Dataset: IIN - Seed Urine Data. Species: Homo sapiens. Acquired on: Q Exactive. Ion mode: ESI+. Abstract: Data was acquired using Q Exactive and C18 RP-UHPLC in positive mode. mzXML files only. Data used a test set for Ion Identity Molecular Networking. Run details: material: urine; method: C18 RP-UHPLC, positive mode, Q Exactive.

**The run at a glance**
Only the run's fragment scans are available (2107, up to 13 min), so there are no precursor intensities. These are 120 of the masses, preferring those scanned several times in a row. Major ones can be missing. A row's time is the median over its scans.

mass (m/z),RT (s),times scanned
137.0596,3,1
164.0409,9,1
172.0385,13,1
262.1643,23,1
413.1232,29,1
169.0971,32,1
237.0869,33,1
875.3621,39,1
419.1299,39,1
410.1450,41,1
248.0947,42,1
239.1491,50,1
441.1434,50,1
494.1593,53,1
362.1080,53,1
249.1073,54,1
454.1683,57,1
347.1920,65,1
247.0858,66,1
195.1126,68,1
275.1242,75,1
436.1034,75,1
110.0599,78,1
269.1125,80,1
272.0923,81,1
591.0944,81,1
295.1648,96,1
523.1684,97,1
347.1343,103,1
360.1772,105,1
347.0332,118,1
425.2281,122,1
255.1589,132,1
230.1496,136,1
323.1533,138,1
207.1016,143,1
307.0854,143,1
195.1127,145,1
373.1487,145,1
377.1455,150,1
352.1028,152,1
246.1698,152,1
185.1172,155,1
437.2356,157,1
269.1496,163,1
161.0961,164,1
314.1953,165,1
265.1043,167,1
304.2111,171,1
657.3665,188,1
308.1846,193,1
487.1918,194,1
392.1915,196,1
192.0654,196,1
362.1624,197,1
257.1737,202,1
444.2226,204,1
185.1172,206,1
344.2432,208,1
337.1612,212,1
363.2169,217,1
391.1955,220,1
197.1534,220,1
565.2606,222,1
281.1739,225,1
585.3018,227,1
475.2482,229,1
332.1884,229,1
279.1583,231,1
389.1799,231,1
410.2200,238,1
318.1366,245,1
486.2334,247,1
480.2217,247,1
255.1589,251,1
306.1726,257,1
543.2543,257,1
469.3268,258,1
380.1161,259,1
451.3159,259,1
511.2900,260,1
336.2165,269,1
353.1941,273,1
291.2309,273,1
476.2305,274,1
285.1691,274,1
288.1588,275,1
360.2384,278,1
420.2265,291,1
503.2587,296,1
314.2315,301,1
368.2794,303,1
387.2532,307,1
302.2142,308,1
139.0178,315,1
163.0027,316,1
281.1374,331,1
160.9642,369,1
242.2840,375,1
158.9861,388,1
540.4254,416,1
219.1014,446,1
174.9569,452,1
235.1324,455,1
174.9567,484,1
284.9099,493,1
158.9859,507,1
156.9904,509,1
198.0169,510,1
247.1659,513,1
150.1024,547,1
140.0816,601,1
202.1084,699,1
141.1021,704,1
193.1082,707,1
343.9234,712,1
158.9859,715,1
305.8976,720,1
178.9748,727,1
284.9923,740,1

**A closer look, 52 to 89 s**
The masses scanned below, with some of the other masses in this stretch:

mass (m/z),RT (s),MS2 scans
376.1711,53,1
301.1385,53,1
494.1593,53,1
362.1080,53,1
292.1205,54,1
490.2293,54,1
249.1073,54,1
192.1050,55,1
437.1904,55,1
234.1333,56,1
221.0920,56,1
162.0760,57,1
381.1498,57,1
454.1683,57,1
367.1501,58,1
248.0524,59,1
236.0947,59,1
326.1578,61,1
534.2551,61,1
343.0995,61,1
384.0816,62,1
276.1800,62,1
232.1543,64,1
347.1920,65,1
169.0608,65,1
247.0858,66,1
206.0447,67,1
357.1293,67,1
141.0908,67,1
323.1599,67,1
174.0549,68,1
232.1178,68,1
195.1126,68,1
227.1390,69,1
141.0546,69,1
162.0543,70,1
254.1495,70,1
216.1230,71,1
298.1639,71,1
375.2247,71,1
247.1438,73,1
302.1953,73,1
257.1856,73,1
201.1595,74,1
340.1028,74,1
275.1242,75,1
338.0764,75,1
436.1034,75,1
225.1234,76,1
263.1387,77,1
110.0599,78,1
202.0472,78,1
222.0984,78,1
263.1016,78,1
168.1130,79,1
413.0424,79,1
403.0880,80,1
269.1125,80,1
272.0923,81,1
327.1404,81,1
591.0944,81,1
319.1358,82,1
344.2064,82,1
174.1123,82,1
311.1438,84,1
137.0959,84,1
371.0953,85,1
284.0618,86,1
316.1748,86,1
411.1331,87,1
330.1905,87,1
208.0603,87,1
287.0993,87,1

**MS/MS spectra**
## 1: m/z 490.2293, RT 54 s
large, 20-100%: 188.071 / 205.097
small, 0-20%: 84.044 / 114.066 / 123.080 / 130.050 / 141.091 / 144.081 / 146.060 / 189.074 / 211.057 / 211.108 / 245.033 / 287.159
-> Best ion formula, uncertain: C23H32N5O7+. Estimated probability 0.62.
Assigned peaks:
  287.159 C13H23N2O5+
  211.108 C10H15N2O3+
  205.097 C11H13N2O2+
  188.071 C11H10NO2+
  146.060 C9H8NO+
  144.081 C10H10N+
  141.091 C8H13O2+
  130.050 C5H8NO3+
  123.080 C8H11O+
  114.066 C4H8N3O+
  84.044 C4H6NO+

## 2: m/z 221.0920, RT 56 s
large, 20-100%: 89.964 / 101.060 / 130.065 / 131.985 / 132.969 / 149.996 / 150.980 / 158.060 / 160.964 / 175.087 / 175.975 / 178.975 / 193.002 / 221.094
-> Ion C11H13N2O3+, likely [M+H]+ of C11H12N2O3; structure open. Some main peaks are unassigned, so the spectrum may be mixed.

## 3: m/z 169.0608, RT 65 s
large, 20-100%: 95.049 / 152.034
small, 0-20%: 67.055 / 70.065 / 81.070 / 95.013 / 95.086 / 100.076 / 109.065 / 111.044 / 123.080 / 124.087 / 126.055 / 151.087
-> Ion C7H9N2O3+, likely [M+H]+ of C7H8N2O3; structure open. Estimated probability 0.82.
Assigned peaks:
  152.034 C7H6NO3+ (loss of NH3)
  126.055 C6H8NO2+ (loss of HNCO)
  111.044 C6H7O2+ (loss of CH2N2O)
  95.049 C6H7O+ (loss of CH2N2O2)
  95.013 C5H3O2+ (loss of C2H6N2O)
  81.070 C6H9+ (loss of CN2O3)
  70.065 C4H8N+ (loss of C3HNO3)
  67.055 C5H7+ (loss of C2H2N2O3)

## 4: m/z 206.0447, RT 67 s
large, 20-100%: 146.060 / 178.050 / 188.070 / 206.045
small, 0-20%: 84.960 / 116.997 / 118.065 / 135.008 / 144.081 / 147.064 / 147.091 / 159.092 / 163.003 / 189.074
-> Ion C10H8NO4+, likely [M+H]+ of C10H7NO4; structure open. Estimated probability 0.97.
Assigned peaks:
  206.045 C10H8NO4+ (precursor)
  178.050 C9H8NO3+ (loss of CO)
  118.065 C8H8N+ (loss of C2O4)
Possible structures for C10H7NO4 [M+H]+ (probability):
  xanthurenic acid, O=C(O)c1cc(O)c2cccc(O)c2n1 (0.22)
  6-hydroxykynurenic acid, O=C(O)c1cc(=O)c2cc(O)ccc2[nH]1 (0.04)
  none of these (0.74)

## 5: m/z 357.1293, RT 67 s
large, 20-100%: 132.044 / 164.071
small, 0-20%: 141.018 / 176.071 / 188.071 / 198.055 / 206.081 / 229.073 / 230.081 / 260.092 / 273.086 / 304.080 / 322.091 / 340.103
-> Ion C15H21N2O8+, likely [M+NH4]+ of C15H17NO8; structure open. Estimated probability 0.99.
Assigned peaks:
  340.103 C15H18NO8+ (loss of NH3)
  322.091 C15H16NO7+ (loss of H2O + NH3)
  304.080 C15H14NO6+ (loss of 2 H2O + NH3)
  273.086 C14H13N2O4+
  260.092 C14H14NO4+
  230.081 C13H12NO3+
  229.073 C13H11NO3+•
  206.081 C11H12NO3+ (loss of C4H9NO5)
  198.055 C12H8NO2+
  188.071 C11H10NO2+ (loss of C4H11NO6)
  176.071 C10H10NO2+ (loss of C5H11NO6)
  164.071 C9H10NO2+ (loss of C6H11NO6)
  141.018 C6H5O4+
  132.044 C8H6NO+
Possible structures for C15H17NO8 [M+NH4]+ (probability):
  6-Hydroxy-5-methoxyindole glucuronide, COc1cc2cc[nH]c2cc1OC1OC(C(=O)O)C(O)C(O)C1O (0.11)
  5-Hydroxy-6-methoxyindole glucuronide, COc1cc2[nH]ccc2cc1OC1OC(C(=O)O)C(O)C(O)C1O (0.04)
  none of these (0.85)

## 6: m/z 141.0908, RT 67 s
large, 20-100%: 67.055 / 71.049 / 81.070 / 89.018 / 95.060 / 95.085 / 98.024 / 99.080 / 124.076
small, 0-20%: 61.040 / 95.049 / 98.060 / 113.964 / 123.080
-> The ion is C8H13O2+. Estimated probability 0.99.
Assigned peaks:
  123.080 C8H11O+ (loss of H2O)
  99.080 C6H11O+ (loss of C2H2O)
  95.085 C7H11+ (loss of CH2O2)
  95.049 C6H7O+ (loss of C2H6O)
  81.070 C6H9+ (loss of C2H4O2)
  71.049 C4H7O+ (loss of C4H6O)
  67.055 C5H7+ (loss of C3H6O2)

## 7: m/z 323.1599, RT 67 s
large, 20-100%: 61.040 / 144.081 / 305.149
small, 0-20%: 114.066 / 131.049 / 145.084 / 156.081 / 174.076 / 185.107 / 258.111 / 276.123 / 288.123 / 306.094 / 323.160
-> Ion C16H23N2O5+, likely [M+H]+ of C16H22N2O5; structure open. Estimated probability 0.94.
Assigned peaks:
  323.160 C16H23N2O5+ (precursor)
  305.149 C16H21N2O4+ (loss of H2O)
  288.123 C16H18NO4+ (loss of H2O + NH3)
  276.123 C15H18NO4+ (loss of CH5NO)
  185.107 C12H13N2+ (loss of C4H10O5)
  174.076 C7H12NO4+ (loss of C9H11NO)
  156.081 C11H10N+ (loss of C5H13NO5)
  144.081 C10H10N+ (loss of C6H13NO5)
  131.049 C9H7O+ (loss of C7H16N2O4)

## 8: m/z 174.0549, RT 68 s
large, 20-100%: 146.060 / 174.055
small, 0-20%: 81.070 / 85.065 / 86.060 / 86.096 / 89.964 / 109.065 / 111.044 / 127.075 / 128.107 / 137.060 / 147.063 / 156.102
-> Ion C10H8NO2+, likely [M+H]+ of C10H7NO2; structure open. Estimated probability 0.98.
Assigned peaks:
  174.055 C10H8NO2+ (precursor)
  146.060 C9H8NO+ (loss of CO)
Possible structures for C10H7NO2 [M+H]+ (probability):
  2-quinolinecarboxylic acid, O=C(O)c1ccc2ccccc2n1 (0.21)
  none of these (0.79)

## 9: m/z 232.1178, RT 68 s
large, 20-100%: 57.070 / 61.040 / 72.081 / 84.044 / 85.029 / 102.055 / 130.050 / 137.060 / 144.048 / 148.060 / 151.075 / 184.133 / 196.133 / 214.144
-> Ion C10H18NO5+, likely [M+H]+ of C10H17NO5; structure open. Estimated probability 0.98.
Assigned peaks:
  151.075 C9H11O2+
  148.060 C5H10NO4+ (loss of C5H8O)
  137.060 C8H9O2+
  130.050 C5H8NO3+ (loss of C5H10O2)
  102.055 C4H8NO2+ (loss of C6H10O3)
  85.029 C4H5O2+ (loss of C6H13NO3)
  84.044 C4H6NO+ (loss of C6H12O4)
  72.081 C4H10N+ (loss of C6H8O5)
  57.070 C4H9+ (loss of C6H9NO5)
Possible structures for C10H17NO5 [M+H]+ (probability):
  CC(C)CC(=O)NC(CCC(=O)O)C(=O)O (0.19)
  2-(2-methylbutanoylamino)pentanedioic acid, CCC(C)C(=O)NC(CCC(=O)O)C(=O)O (0.10)
  none of these (0.71)

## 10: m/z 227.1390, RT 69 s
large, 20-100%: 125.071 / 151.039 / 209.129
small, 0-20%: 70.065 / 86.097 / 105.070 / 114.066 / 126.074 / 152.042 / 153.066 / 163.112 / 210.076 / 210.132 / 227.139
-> Ion C11H19N2O3+, likely [M+H]+ of C11H18N2O3; structure open. Estimated probability 0.92.
Assigned peaks:
  227.139 C11H19N2O3+ (precursor)
  209.129 C11H17N2O2+ (loss of H2O)
  153.066 C7H9N2O2+ (loss of C4H10O)
  125.071 C6H9N2O+ (loss of C5H10O2)
  86.097 C5H12N+ (loss of C6H7NO3)
  70.065 C4H8N+ (loss of C7H11NO3)
Possible structures for C11H18N2O3 [M+H]+ (probability):
  cyclo(2-Hydroxy-Pro-Leu), CC(C)CC1NC(=O)C2(O)CCCN2C1=O (0.08)
  Cyclo-(L-Pro-4-OH-Leu), CC(C)(O)CC1NC(=O)C2CCCN2C1=O (0.06)
  none of these (0.86)

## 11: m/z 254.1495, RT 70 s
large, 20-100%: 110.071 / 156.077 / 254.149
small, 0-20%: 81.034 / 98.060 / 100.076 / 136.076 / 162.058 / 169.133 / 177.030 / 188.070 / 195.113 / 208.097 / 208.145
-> Level 3: C12H19N3O3 | [M+H]+ | O=C(CCCCC)NC(Cc1c[nH]cn1)C(=O)O or isomer.
Assigned peaks:
  254.149 C12H20N3O3+ (precursor)
  208.145 C11H18N3O+ (loss of CH2O2)
  208.097 C11H14NO3+ (loss of CH6N2)
  195.113 C10H15N2O2+ (loss of C2H5NO)
  169.133 C9H17N2O+ (loss of C3H3NO2)
  156.077 C6H10N3O2+ (loss of C6H10O)
  136.076 C8H10NO+ (loss of C4H10N2O2)
  110.071 C5H8N3+ (loss of C7H12O3)
  100.076 C5H10NO+ (loss of C7H10N2O2)

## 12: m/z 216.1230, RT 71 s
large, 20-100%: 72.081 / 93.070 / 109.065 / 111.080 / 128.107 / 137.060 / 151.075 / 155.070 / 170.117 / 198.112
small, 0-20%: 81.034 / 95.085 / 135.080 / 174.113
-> Ion C10H18NO4+, likely [M+H]+ of C10H17NO4; structure open. Estimated probability 0.92. Likely class: Carboxylic acids and derivatives.
Assigned peaks:
  198.112 C10H16NO3+ (loss of H2O)
  170.117 C9H16NO2+ (loss of CH2O2)
  155.070 C8H11O3+ (loss of C2H7NO)
  151.075 C9H11O2+
  137.060 C8H9O2+
  135.080 C9H11O+
  128.107 C7H14NO+ (loss of C3H4O3)
  111.080 C7H11O+ (loss of C3H7NO3)
  109.065 C7H9O+ (loss of C3H9NO3)
  95.085 C7H11+ (loss of C3H7NO4)
  93.070 C7H9+ (loss of C3H9NO4)
  81.034 C5H5O+ (loss of C5H13NO3)
  72.081 C4H10N+ (loss of C6H8O4)

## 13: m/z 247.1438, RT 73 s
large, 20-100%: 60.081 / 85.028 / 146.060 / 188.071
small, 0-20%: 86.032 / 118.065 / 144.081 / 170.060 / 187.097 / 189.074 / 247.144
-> [M+H]+ of Hypaphorine (C14H18N2O2); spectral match. C[N+](C)(C)C(Cc1c[nH]c2ccccc12)C(=O)[O-].
Assigned peaks:
  247.144 C14H19N2O2+ (precursor)
  188.071 C11H10NO2+ (loss of C3H9N)
  170.060 C11H8NO+
  146.060 C9H8NO+ (loss of C5H11NO)
  144.081 C10H10N+ (loss of C4H9NO2)
  118.065 C8H8N+ (loss of C6H11NO2)
  60.081 C3H10N+ protonated trimethylamine

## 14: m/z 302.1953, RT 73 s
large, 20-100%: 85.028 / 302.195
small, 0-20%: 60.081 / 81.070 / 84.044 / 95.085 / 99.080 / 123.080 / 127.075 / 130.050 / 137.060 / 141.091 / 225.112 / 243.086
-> Lipid: CAR 8:1;O (C15H27NO5, [M+H]+).
Assigned peaks:
  302.195 C15H28NO5+ (precursor)
  225.112 C12H17O4+
  141.091 C8H13O2+ (loss of C7H15NO3)
  137.060 C8H9O2+
  130.050 C5H8NO3+ (loss of C10H20O2)
  127.075 C7H11O2+ (loss of C8H17NO3)
  123.080 C8H11O+ (loss of C7H17NO4)
  99.080 C6H11O+
  95.085 C7H11+
  85.028 C4H5O2+
  84.044 C4H6NO+
  81.070 C6H9+
  60.081 C3H10N+

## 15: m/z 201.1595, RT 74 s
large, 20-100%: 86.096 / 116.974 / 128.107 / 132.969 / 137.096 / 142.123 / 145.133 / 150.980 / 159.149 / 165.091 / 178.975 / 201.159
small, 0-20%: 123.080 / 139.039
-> Ion C10H21N2O2+, likely [M+H]+ of C10H20N2O2; structure open. Estimated probability 0.92.
Assigned peaks:
  201.159 C10H21N2O2+ (precursor)
  159.149 C8H19N2O+ (loss of C2H2O)
  145.133 C7H17N2O+ (loss of C3H4O)
  142.123 C8H16NO+ (loss of C2H5NO)
  137.096 C9H13O+
  128.107 C7H14NO+ (loss of C3H7NO)
  123.080 C8H11O+
  86.096 C5H12N+ (loss of C5H9NO2)

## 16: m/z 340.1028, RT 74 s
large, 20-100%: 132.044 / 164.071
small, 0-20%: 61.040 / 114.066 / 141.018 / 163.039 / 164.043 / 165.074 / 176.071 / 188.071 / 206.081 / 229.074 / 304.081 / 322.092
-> Ion C15H18NO8+, likely [M+H]+ of C15H17NO8; structure open. Estimated probability 1.00.
Assigned peaks:
  304.081 C15H14NO6+ (loss of 2 H2O)
  206.081 C11H12NO3+ (loss of C4H6O5)
  176.071 C10H10NO2+ (loss of C5H8O6)
  164.071 C9H10NO2+ (loss of C6H8O6)
  163.039 C9H7O3+ (loss of C6H11NO5)
  141.018 C6H5O4+ (loss of C9H13NO4)
  132.044 C8H6NO+

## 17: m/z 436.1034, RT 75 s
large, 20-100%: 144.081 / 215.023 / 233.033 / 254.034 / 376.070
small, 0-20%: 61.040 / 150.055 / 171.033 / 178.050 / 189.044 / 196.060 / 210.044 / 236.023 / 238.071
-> By mass alone: 144.081 C10H10N+. No confident formula. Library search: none.

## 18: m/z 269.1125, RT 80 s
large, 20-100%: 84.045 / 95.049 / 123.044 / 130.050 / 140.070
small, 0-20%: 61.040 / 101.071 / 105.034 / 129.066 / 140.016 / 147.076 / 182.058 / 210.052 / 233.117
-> Ion C12H17N2O5+, likely [M+H]+ of C12H16N2O5; structure open. Estimated probability 0.95.
Assigned peaks:
  210.052 C10H10O5+•
  182.058 C9H10O4+•
  147.076 C5H11N2O3+ (loss of C7H6O2)
  140.070 C7H10NO2+ (loss of C5H7NO3)
  130.050 C5H8NO3+ (loss of C7H9NO2)
  129.066 C5H9N2O2+ (loss of C7H8O3)
  123.044 C7H7O2+ (loss of C5H10N2O3)
  105.034 C7H5O+ (loss of C5H12N2O4)
  101.071 C4H9N2O+ (loss of C8H8O4)
  95.049 C6H7O+ (loss of C6H10N2O4)
  84.045 C4H6NO+ (loss of C8H11NO4)

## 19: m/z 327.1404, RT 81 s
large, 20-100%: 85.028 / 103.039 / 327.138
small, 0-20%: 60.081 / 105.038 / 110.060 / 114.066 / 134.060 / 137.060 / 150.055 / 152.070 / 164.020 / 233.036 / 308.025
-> Best ion formula, uncertain: C14H24NaO7+. This spectrum alone may not be enough to confirm it. Estimated probability 0.69.
Assigned peaks:
  327.138 C14H24NaO7+ (precursor)
  137.060 C8H9O2+
  103.039 C4H7O3+
  85.028 C4H5O2+

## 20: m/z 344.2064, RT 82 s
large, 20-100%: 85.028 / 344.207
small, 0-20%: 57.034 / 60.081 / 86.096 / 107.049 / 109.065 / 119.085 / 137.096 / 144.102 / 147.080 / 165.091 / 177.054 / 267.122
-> CAR 10:2;O2, C17H29NO6, [M+H]+; acylcarnitine by its class-specific fragments.
Assigned peaks:
  344.207 C17H30NO6+ (precursor)
  165.091 C10H13O2+ (loss of C7H17NO4)
  147.080 C10H11O+
  144.102 C7H14NO2+
  119.085 C9H11+
  109.065 C7H9O+
  85.028 C4H5O2+
  60.081 C3H10N+
  57.034 C3H5O+

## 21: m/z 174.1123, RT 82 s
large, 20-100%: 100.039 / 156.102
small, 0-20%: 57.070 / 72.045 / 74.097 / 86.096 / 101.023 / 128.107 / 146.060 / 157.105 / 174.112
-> Ion C8H16NO3+, likely [M+H]+ of C8H15NO3; structure open. Estimated probability 0.99.
Assigned peaks:
  174.112 C8H16NO3+ (precursor)
  156.102 C8H14NO2+ (loss of H2O)
  100.039 C4H6NO2+ (loss of C4H10O)
  86.096 C5H12N+ (loss of C3H4O3)
  57.070 C4H9+ (loss of C4H7NO3)
Possible structures for C8H15NO3 [M+H]+ (probability):
  4-(butylamino)-4-oxobutanoic acid, CCCCNC(=O)CCC(=O)O (0.10)
  none of these (0.90)

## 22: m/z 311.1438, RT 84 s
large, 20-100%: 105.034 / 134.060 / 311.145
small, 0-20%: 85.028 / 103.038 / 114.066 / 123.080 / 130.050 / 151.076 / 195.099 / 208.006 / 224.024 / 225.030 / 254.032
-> By mass alone: 130.050 C5H8NO3+, 114.066 C4H8N3O+, 103.038 C4H7O3+, 85.028 C4H5O2+. Ranked ion formulas (unconfirmed): C11H23N2O8+ 0.16. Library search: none.

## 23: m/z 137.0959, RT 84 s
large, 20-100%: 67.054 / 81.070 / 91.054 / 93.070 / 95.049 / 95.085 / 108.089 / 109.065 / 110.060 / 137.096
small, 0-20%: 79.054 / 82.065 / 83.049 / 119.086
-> The ion is C9H13O+. Estimated probability 1.00.
Assigned peaks:
  137.096 C9H13O+ (precursor)
  119.086 C9H11+ (loss of H2O)
  109.065 C7H9O+ (loss of C2H4)
  95.085 C7H11+ (loss of C2H2O)
  95.049 C6H7O+ (loss of C3H6)
  93.070 C7H9+ (loss of C2H4O)
  91.054 C7H7+ (loss of C2H6O)
  83.049 C5H7O+ (loss of C4H6)
  81.070 C6H9+ (loss of C3H4O)
  79.054 C6H7+ (loss of C3H6O)
  67.054 C5H7+ (loss of C4H6O)

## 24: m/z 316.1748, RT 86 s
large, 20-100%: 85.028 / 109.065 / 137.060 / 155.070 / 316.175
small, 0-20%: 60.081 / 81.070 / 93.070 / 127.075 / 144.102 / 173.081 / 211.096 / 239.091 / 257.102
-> Level 3: CAR 8:2;O2 | C15H25NO6 | [M+H]+.
Assigned peaks:
  316.175 C15H26NO6+ (precursor)
  257.102 C12H17O6+ (loss of C3H9N)
  239.091 C12H15O5+
  173.081 C8H13O4+ (loss of C7H13NO2)
  155.070 C8H11O3+ (loss of C7H15NO3)
  144.102 C7H14NO2+ (loss of C8H12O4)
  137.060 C8H9O2+ (loss of C7H17NO4)
  127.075 C7H11O2+ (loss of C8H15NO4)
  109.065 C7H9O+
  85.028 C4H5O2+
  81.070 C6H9+
  60.081 C3H10N+

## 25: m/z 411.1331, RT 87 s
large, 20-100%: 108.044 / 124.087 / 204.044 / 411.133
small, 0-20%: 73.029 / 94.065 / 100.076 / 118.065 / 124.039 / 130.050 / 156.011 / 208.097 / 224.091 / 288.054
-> Ion C17H23N4O6S+, likely [M+H]+ of C17H22N4O6S; structure open. Estimated probability 0.93. Likely class: Benzene and substituted derivatives.
Assigned peaks:
  411.133 C17H23N4O6S+ (precursor)
  288.054 C11H14NO6S+ (loss of C6H9N3)
  224.091 C11H14NO4+ (loss of C6H9N3O2S)
  208.097 C11H14NO3+
  156.011 C6H6NO2S+
  130.050 C5H8NO3+
  124.087 C6H10N3+
  124.039 C6H6NO2+
  118.065 C8H8N+
  108.044 C6H6NO+
  100.076 C5H10NO+
  94.065 C6H8N+
  73.029 C3H5O2+
Possible structures for C17H22N4O6S [M+H]+ (probability):
  Cc1cc(C)nc(NS(=O)(=O)c2ccc(NC3OCC(O)C(O)C3O)cc2)n1 (in silico) (0.22)
  none of these (0.78)

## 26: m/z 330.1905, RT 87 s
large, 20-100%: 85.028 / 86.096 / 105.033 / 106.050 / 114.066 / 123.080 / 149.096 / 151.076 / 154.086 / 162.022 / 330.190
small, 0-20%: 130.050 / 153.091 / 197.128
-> [M+H]+ of CAR 9:2;O2, C16H27NO6 (rule-based lipid annotation). Only the carbons, unsaturation and extra oxygens of the chain are known.
Assigned peaks:
  330.190 C16H28NO6+ (precursor)
  154.086 C8H12NO2+ (loss of C8H16O4)
  153.091 C9H13O2+ (loss of C7H15NO4)
  151.076 C9H11O2+ (loss of C7H17NO4)
  149.096 C10H13O+ (loss of C6H15NO5)
  130.050 C5H8NO3+
  123.080 C8H11O+
  106.050 C3H8NO3+
  105.033 C7H5O+
  86.096 C5H12N+
  85.028 C4H5O2+

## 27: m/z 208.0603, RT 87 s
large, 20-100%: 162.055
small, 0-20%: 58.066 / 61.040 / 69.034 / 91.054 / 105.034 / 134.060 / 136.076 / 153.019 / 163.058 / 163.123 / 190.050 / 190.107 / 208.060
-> Ion C10H10NO4+, likely [M+H]+ of C10H9NO4; structure open. Estimated probability 0.85.
Assigned peaks:
  208.060 C10H10NO4+ (precursor)
  190.050 C10H8NO3+ (loss of H2O)
  162.055 C9H8NO2+ (loss of CH2O2)
  136.076 C8H10NO+ (loss of C2O3)
  105.034 C7H5O+ (loss of C3H5NO3)

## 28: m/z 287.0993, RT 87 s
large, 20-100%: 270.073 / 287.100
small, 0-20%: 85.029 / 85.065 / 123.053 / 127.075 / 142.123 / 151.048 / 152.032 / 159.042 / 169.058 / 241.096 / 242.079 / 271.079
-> Tentative: Phenylacetylglutamine (C13H16N2O4, [M+Na]+), NC(=O)CCC(NC(=O)Cc1ccccc1)C(=O)O, or a close isomer.
Assigned peaks:
  287.100 C13H16N2NaO4+ (precursor)
  270.073 C13H13NNaO4+ (loss of NH3)
  169.058 C5H10N2NaO3+ (loss of C8H6O)
  152.032 C5H7NNaO3+ (loss of C8H9NO)
  151.048 C5H8N2NaO2+ (loss of C8H8O2)
  123.053 C4H8N2NaO+ (loss of C9H8O3)

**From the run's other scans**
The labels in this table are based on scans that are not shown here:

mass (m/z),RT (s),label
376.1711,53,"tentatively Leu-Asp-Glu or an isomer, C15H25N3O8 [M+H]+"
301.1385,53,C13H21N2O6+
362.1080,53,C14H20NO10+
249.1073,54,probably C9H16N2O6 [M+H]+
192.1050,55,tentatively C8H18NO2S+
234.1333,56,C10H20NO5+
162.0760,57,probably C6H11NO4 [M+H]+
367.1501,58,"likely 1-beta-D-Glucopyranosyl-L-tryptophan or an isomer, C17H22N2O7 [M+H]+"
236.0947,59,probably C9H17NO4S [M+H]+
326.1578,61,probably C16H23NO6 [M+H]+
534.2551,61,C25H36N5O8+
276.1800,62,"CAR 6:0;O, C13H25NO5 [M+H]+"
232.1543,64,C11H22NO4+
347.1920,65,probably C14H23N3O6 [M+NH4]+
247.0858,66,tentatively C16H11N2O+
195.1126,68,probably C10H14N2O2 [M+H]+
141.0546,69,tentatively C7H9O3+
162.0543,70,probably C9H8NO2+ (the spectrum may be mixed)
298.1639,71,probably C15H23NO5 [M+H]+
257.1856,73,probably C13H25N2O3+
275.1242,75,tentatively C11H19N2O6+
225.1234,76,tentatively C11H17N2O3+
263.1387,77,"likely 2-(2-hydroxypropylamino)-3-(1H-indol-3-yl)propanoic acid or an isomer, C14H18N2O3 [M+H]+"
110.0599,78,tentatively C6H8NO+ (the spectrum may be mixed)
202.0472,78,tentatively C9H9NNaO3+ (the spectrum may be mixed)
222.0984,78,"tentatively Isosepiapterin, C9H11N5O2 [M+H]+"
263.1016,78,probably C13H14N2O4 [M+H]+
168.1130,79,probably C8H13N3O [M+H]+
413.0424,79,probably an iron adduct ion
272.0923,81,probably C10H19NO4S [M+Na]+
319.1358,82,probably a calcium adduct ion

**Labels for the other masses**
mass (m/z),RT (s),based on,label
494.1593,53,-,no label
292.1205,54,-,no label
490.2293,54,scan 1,tentatively C23H32N5O7+
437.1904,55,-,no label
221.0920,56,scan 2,probably C11H12N2O3 [M+H]+ (the spectrum may be mixed)
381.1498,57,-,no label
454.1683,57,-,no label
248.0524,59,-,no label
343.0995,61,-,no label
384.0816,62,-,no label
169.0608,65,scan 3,probably C7H8N2O3 [M+H]+
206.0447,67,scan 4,probably C10H7NO4 [M+H]+
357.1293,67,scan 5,probably C15H17NO8 [M+NH4]+
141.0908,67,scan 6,C8H13O2+
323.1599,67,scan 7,probably C16H22N2O5 [M+H]+
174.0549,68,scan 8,probably C10H7NO2 [M+H]+
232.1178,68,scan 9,probably C10H17NO5 [M+H]+
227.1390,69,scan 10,probably C11H18N2O3 [M+H]+
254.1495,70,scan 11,"tentatively CCCCCC(=O)NC(Cc1c[nH]cn1)C(=O)O or an isomer, C12H19N3O3 [M+H]+"
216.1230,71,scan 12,probably C10H17NO4 [M+H]+
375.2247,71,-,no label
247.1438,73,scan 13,"putatively Hypaphorine, C14H18N2O2 [M+H]+"
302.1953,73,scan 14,"CAR 8:1;O, C15H27NO5 [M+H]+"
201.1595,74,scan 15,probably C10H20N2O2 [M+H]+
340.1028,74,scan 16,probably C15H17NO8 [M+H]+
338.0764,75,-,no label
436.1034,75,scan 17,no label
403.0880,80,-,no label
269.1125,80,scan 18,probably C12H16N2O5 [M+H]+
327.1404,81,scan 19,tentatively C14H24NaO7+
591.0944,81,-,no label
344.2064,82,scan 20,"CAR 10:2;O2, C17H29NO6 [M+H]+"
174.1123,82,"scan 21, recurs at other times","probably C8H15NO3 [M+H]+ (perhaps background, or a peak's tail)"
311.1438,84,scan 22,no label
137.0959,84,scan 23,C9H13O+
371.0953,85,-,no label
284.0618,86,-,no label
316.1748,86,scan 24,"CAR 8:2;O2, C15H25NO6 [M+H]+"
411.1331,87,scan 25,probably C17H22N4O6S [M+H]+
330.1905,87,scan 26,"CAR 9:2;O2, C16H27NO6 [M+H]+"
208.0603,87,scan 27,probably C10H9NO4 [M+H]+
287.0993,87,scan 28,"tentatively Phenylacetylglutamine or an isomer, C13H16N2O4 [M+Na]+"